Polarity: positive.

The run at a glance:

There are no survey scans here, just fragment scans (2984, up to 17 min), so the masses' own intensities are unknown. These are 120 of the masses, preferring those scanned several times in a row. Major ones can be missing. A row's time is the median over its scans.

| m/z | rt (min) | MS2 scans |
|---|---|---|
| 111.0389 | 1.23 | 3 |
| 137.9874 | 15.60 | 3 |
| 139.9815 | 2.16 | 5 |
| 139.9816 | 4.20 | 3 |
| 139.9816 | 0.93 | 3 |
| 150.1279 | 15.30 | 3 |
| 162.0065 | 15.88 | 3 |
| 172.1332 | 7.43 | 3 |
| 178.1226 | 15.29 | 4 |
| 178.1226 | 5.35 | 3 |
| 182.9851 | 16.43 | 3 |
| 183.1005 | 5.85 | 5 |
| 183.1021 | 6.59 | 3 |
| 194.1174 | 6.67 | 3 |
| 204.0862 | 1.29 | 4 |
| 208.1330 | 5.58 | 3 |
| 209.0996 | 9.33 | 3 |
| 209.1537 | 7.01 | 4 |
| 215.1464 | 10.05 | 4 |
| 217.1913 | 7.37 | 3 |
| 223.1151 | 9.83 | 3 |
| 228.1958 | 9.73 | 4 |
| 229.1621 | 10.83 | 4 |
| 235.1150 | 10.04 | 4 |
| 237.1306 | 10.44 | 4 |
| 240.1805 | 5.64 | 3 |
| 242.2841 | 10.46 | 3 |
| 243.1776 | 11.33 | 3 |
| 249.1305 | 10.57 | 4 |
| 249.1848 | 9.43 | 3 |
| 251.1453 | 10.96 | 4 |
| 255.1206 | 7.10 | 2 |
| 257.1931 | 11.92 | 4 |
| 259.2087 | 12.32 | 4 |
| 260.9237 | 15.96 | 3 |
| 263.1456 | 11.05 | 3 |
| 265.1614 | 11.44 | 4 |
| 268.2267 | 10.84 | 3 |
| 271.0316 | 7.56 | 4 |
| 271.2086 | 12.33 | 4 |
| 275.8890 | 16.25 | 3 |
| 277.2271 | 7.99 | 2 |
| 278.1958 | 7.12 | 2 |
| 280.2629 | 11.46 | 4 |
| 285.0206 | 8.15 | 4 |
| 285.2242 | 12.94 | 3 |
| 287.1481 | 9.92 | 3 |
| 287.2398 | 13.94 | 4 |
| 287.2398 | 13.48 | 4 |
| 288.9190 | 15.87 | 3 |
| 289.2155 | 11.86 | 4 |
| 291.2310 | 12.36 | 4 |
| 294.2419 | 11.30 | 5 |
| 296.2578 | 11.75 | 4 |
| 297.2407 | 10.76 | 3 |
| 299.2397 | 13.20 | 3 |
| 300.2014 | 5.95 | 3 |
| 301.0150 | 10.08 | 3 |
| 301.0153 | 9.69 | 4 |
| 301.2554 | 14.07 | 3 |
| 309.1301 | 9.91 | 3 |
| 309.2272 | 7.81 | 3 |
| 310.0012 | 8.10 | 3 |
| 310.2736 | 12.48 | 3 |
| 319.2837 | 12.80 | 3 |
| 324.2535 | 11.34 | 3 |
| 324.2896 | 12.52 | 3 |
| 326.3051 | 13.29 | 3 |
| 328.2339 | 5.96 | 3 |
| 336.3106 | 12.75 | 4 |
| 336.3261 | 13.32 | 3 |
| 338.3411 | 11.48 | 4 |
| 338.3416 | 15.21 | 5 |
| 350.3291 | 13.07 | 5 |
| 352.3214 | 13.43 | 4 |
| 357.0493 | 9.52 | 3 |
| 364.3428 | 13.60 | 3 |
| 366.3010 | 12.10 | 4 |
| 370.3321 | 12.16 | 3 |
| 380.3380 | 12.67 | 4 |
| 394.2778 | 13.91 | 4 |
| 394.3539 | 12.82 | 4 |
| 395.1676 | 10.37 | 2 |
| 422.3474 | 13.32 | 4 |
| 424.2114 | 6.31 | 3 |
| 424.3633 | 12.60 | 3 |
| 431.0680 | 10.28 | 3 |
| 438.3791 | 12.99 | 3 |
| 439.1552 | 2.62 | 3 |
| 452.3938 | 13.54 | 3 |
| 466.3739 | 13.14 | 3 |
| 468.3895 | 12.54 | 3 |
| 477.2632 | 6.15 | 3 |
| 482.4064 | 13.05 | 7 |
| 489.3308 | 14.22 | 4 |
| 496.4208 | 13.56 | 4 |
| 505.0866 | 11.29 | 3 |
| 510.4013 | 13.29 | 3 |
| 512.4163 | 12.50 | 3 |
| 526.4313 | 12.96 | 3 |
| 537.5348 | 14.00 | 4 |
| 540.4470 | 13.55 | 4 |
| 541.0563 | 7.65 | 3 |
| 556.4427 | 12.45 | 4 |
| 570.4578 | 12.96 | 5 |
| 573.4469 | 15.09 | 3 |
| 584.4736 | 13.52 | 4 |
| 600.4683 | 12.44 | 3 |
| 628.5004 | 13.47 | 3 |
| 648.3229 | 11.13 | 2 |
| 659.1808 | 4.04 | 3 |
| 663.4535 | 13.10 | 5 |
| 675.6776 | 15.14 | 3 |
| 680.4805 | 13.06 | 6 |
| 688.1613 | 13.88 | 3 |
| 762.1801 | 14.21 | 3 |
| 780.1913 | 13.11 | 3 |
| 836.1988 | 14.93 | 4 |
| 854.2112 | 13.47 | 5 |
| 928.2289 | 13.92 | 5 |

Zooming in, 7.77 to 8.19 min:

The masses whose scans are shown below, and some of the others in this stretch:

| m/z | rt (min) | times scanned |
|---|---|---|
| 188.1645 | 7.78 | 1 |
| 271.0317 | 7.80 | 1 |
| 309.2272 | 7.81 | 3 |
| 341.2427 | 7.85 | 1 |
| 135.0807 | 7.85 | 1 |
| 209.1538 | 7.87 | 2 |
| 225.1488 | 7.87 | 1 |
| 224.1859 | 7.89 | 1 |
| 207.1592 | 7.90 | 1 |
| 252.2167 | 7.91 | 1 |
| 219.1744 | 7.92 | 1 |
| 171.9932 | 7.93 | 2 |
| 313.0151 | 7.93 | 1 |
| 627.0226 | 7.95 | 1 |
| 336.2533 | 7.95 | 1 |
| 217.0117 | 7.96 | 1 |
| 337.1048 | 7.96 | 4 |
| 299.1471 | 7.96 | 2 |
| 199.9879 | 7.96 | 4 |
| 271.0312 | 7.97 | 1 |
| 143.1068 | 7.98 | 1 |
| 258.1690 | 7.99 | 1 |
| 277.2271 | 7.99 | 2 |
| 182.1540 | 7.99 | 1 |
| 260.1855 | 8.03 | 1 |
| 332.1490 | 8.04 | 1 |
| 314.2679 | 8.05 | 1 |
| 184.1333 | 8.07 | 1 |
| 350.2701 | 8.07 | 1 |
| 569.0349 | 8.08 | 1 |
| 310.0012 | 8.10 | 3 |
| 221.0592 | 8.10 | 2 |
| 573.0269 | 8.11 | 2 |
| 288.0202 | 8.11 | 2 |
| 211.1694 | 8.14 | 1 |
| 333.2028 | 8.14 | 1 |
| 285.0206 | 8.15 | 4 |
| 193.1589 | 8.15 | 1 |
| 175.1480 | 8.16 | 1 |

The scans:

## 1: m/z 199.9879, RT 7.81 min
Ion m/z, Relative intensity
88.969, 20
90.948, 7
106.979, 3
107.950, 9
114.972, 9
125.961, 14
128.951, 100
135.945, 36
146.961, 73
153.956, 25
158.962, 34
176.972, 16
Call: Likely inorganic or metal-containing ion. Confidence 0.80.

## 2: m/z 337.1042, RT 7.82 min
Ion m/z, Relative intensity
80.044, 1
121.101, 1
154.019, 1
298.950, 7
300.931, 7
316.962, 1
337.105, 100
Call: Composition C15H22KO6+; not identified further. This ion alone may not settle the call.

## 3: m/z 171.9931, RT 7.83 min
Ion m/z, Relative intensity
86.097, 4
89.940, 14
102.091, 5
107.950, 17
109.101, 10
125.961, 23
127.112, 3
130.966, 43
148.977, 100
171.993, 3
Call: Likely inorganic or metal-containing ion. Confidence 0.80.

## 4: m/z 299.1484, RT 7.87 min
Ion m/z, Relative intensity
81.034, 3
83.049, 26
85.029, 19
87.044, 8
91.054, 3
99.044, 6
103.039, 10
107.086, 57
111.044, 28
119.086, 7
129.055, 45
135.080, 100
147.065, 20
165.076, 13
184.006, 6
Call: Ion C15H23O6+, likely [M+H]+ of C15H22O6; structure open. Confidence 0.98.
Candidates for C15H22O6 [M+H]+, with the chance of each: Cc1ccc(C2OCC(O)C(C(O)C(O)CO)O2)cc1C, p=0.15; Cc1ccc(C2OC(CO)C(O)C(C(O)CO)O2)cc1C, p=0.08; Cc1ccc(C2OCC(O)C(C(O)C(O)CO)O2)c(C)c1, p=0.06; none of these, p=0.71
Peaks: 165.076 C6H13O5+; 147.065 C6H11O4+; 135.080 C9H11O+; 129.055 C6H9O3+; 119.086 C9H11+; 111.044 C6H7O2+; 107.086 C8H11+; 103.039 C4H7O3+; 99.044 C5H7O2+; 87.044 C4H7O2+; 85.029 C4H5O2+; 83.049 C5H7O+

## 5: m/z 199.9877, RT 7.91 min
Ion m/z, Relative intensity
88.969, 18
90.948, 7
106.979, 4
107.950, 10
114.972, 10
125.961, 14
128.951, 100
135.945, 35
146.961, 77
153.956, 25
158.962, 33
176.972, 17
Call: Likely inorganic or metal-containing ion. Confidence 0.80.

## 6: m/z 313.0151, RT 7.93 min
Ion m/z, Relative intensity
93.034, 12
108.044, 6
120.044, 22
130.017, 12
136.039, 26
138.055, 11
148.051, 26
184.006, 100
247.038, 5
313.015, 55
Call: Ion C11H10ClN4O3S+, likely [M+H]+ of C11H9ClN4O3S; structure open. Confidence 1.00. Class: Benzene and substituted derivatives.
Candidates for C11H9ClN4O3S [M+H]+, with the chance of each: N-[4-[(6-chloropyridazin-3-yl)sulfamoyl]phenyl]formamide, O=CNc1ccc(S(=O)(=O)Nc2ccc(Cl)nn2)cc1 (in silico), p=0.23; none of these, p=0.77
Peaks: 313.015 C11H10ClN4O3S+ (precursor); 247.038 C11H8ClN4O+ loss of H2O2S; 184.006 C7H6NO3S+; 148.051 C7H6N3O+; 138.055 C7H8NO2+; 136.039 C7H6NO2+; 130.017 C4H5ClN3+; 120.044 C7H6NO+; 108.044 C6H6NO+; 93.034 C6H5O+

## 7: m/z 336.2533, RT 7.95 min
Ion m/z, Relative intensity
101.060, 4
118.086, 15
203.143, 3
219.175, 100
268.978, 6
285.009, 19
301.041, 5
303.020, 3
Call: Composition C20H34NO3+; not identified further. Confidence 0.99.
Peaks: 219.175 C15H23O+; 118.086 C5H12NO2+

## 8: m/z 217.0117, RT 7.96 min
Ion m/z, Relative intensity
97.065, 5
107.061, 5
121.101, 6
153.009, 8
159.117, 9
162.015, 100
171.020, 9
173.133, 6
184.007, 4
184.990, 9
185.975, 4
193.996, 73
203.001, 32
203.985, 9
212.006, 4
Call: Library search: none. No confident formula.

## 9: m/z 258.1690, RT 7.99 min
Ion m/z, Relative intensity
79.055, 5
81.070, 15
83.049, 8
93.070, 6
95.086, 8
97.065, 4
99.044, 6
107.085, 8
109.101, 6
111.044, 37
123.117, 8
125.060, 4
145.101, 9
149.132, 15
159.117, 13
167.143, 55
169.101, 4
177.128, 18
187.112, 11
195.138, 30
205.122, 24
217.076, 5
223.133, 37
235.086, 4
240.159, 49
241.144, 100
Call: Composition C13H24NO4+; not identified further. Confidence 1.00.
Peaks: 241.144 C13H21O4+ loss of NH3; 240.159 C13H22NO3+ loss of H2O; 223.133 C13H19O3+ loss of H2O + NH3; 205.122 C13H17O2+ loss of 2 H2O + NH3; 195.138 C12H19O2+ loss of CH5NO2; 187.112 C13H15O+; 177.128 C12H17O+; 169.101 C13H13+; 167.143 C11H19O+ loss of C2H5NO3; 159.117 C12H15+; 149.132 C11H17+; 145.101 C11H13+; 123.117 C9H15+; 111.044 C6H7O2+; 109.101 C8H13+; 107.085 C8H11+; 99.044 C5H7O2+; 97.065 C6H9O+; 95.086 C7H11+; 93.070 C7H9+; 83.049 C5H7O+; 81.070 C6H9+; 79.055 C6H7+

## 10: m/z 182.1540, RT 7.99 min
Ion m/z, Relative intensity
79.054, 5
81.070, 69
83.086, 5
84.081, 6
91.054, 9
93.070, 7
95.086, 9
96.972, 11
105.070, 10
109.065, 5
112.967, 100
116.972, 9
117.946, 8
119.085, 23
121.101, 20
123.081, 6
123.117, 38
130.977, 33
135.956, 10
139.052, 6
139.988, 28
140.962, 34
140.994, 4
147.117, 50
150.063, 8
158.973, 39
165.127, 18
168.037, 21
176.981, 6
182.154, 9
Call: Best ion formula, uncertain: C11H20NO+. The call may need more than this one scan. Some main peaks are unassigned, so the spectrum may be mixed.

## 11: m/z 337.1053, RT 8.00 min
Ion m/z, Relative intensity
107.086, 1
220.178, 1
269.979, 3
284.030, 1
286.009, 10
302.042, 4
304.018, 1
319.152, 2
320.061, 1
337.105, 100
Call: Best ion formula, uncertain: C18H18NaO5+. This ion alone may not settle the call.

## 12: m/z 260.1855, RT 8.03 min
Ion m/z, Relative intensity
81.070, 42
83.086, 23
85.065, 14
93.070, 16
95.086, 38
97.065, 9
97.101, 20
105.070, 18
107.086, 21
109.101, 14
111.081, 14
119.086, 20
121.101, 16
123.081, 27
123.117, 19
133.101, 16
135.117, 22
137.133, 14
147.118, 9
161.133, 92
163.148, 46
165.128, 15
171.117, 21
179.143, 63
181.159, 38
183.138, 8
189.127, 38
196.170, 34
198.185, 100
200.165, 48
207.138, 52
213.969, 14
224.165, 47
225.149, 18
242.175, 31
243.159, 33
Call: Composition C13H26NO4+; not identified further. Confidence 0.99.
Peaks: 243.159 C13H23O4+ loss of NH3; 242.175 C13H24NO3+ loss of H2O; 225.149 C13H21O3+ loss of H2O + NH3; 224.165 C13H22NO2+ loss of 2 H2O; 207.138 C13H19O2+ loss of 2 H2O + NH3; 200.165 C11H22NO2+ loss of C2H4O2; 198.185 C12H24NO+ loss of CH2O3; 196.170 C12H22NO+ loss of CH2O2 + H2O; 189.127 C13H17O+; 183.138 C11H19O2+ loss of C2H7NO2; 181.159 C12H21O+ loss of CH5NO3; 179.143 C12H19O+; 171.117 C13H15+; 165.128 C11H17O+; 163.148 C12H19+; 161.133 C12H17+; 147.118 C11H15+; 137.133 C10H17+; 135.117 C10H15+; 133.101 C10H13+; 123.117 C9H15+; 123.081 C8H11O+; 121.101 C9H13+; 119.086 C9H11+; 111.081 C7H11O+; 109.101 C8H13+; 107.086 C8H11+; 105.070 C8H9+; 97.101 C7H13+; 97.065 C6H9O+; 95.086 C7H11+; 93.070 C7H9+; 85.065 C5H9O+; 83.086 C6H11+; 81.070 C6H9+

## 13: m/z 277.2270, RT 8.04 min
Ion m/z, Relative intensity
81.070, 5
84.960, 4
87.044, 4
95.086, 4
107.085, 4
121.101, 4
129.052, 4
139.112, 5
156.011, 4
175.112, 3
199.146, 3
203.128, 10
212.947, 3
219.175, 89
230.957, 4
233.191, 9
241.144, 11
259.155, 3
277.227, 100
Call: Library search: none. Ranked ion formulas (unconfirmed): C17H29N2O+ 0.43. Low-mass fragments fit 139.112 C9H15O+, 81.070 C6H9+.

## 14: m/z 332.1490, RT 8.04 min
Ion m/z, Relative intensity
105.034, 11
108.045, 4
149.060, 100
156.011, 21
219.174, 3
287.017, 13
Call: Composition C18H22NO5+; not identified further. Confidence 0.93.
Peaks: 149.060 C9H9O2+; 105.034 C7H5O+

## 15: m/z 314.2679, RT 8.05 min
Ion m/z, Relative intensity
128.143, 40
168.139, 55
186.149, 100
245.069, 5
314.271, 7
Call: Ion C18H36NO3+, likely [M+H]+ of C18H35NO3; structure open. Confidence 0.74.
Peaks: 314.271 C18H36NO3+ (precursor); 186.149 C10H20NO2+; 168.139 C10H18NO+; 128.143 C8H18N+

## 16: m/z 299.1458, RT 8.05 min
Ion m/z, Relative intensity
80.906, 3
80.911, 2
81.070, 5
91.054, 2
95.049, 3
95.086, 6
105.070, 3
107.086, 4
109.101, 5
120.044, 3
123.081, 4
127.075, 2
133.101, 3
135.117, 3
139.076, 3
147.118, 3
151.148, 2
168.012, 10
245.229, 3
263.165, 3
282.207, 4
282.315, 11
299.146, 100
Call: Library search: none. No confident formula. Low-mass fragments fit 147.118 C11H15+, 135.117 C10H15+, 133.101 C10H13+, 109.101 C8H13+, 107.086 C8H11+, 105.070 C8H9+, 95.086 C7H11+, 91.054 C7H7+, 81.070 C6H9+. Possible markers: 91.054 (benzyl or tropylium).

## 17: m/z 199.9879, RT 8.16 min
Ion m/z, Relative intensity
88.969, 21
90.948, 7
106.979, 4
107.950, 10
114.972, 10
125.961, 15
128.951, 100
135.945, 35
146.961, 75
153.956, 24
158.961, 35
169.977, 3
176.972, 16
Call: Likely inorganic or metal-containing ion. Confidence 0.80.

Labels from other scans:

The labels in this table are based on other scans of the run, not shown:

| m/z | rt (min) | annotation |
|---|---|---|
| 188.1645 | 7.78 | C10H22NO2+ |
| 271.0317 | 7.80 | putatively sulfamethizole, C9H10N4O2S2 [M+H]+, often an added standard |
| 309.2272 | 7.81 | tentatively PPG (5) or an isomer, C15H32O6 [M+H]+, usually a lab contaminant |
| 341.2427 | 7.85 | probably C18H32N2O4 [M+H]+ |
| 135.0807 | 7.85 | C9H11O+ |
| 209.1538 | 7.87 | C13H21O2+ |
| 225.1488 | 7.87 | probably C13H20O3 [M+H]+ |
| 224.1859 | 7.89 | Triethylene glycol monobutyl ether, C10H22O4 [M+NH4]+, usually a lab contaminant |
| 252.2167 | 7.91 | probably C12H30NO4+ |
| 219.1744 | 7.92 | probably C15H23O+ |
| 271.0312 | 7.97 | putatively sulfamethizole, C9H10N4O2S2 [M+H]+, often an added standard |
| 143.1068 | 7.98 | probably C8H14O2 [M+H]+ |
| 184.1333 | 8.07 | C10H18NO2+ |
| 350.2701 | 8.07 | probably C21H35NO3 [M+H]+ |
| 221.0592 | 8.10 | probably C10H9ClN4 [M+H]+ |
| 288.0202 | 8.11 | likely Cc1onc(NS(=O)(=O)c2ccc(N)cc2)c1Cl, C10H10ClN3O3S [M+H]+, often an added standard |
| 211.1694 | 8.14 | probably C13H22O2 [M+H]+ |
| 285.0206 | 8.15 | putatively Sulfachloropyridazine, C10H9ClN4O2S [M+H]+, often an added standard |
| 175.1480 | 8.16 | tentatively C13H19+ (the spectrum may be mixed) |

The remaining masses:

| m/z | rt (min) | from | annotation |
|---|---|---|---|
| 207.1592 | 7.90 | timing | probably [M+H]+ of the molecule that gives 224.1859 (Triethylene glycol monobutyl ether), usually a lab contaminant |
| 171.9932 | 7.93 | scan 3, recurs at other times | probably an inorganic or metal-containing ion (perhaps background, or a peak's tail) |
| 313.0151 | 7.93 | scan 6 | probably C11H9ClN4O3S [M+H]+ |
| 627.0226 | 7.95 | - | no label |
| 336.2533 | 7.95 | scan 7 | C20H34NO3+ |
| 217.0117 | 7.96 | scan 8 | no label |
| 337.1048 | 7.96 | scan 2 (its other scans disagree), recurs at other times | probably C15H22KO6+ (perhaps background, or a peak's tail) |
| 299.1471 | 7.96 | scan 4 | probably C15H22O6 [M+H]+ |
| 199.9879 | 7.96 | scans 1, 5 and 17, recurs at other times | probably an inorganic or metal-containing ion (perhaps background, or a peak's tail) |
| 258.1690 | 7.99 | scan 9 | C13H24NO4+ |
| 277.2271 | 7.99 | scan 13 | no label |
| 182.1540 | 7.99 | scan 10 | tentatively C11H20NO+ (the spectrum may be mixed) |
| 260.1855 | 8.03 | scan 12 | C13H26NO4+ |
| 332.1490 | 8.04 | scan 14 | C18H22NO5+ |
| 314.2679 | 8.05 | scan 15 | probably C18H35NO3 [M+H]+ |
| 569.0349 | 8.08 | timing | probably [2M+H]+ of the molecule that gives 285.0206 (putatively Sulfachloropyridazine), often an added standard |
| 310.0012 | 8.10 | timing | probably [M+Na]+ of the molecule that gives 288.0202 (likely Cc1onc(NS(=O)(=O)c2ccc(N)cc2)c1Cl), often an added standard |
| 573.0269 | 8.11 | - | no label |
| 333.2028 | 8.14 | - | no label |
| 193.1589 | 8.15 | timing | probably [M+H-H2O]+ of the molecule that gives 211.1694 (C13H22O2) |

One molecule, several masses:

- At 7.89 min, 2 masses probably come from one molecule, Triethylene glycol monobutyl ether (C10H22O4), usually a lab contaminant: 224.1859 [M+NH4]+ and 207.1592 [M+H]+.
- At 8.11 min, 2 masses probably come from one molecule, likely Cc1onc(NS(=O)(=O)c2ccc(N)cc2)c1Cl (C10H10ClN3O3S), often an added standard: 288.0202 [M+H]+ and 310.0012 [M+Na]+.
- At 8.14 min, 2 masses probably come from one molecule, C13H22O2: 211.1694 [M+H]+ and 193.1589 [M+H-H2O]+.
- At 8.15 min, 2 masses probably come from one molecule, putatively Sulfachloropyridazine (C10H9ClN4O2S), often an added standard: 285.0206 [M+H]+ and 569.0349 [2M+H]+.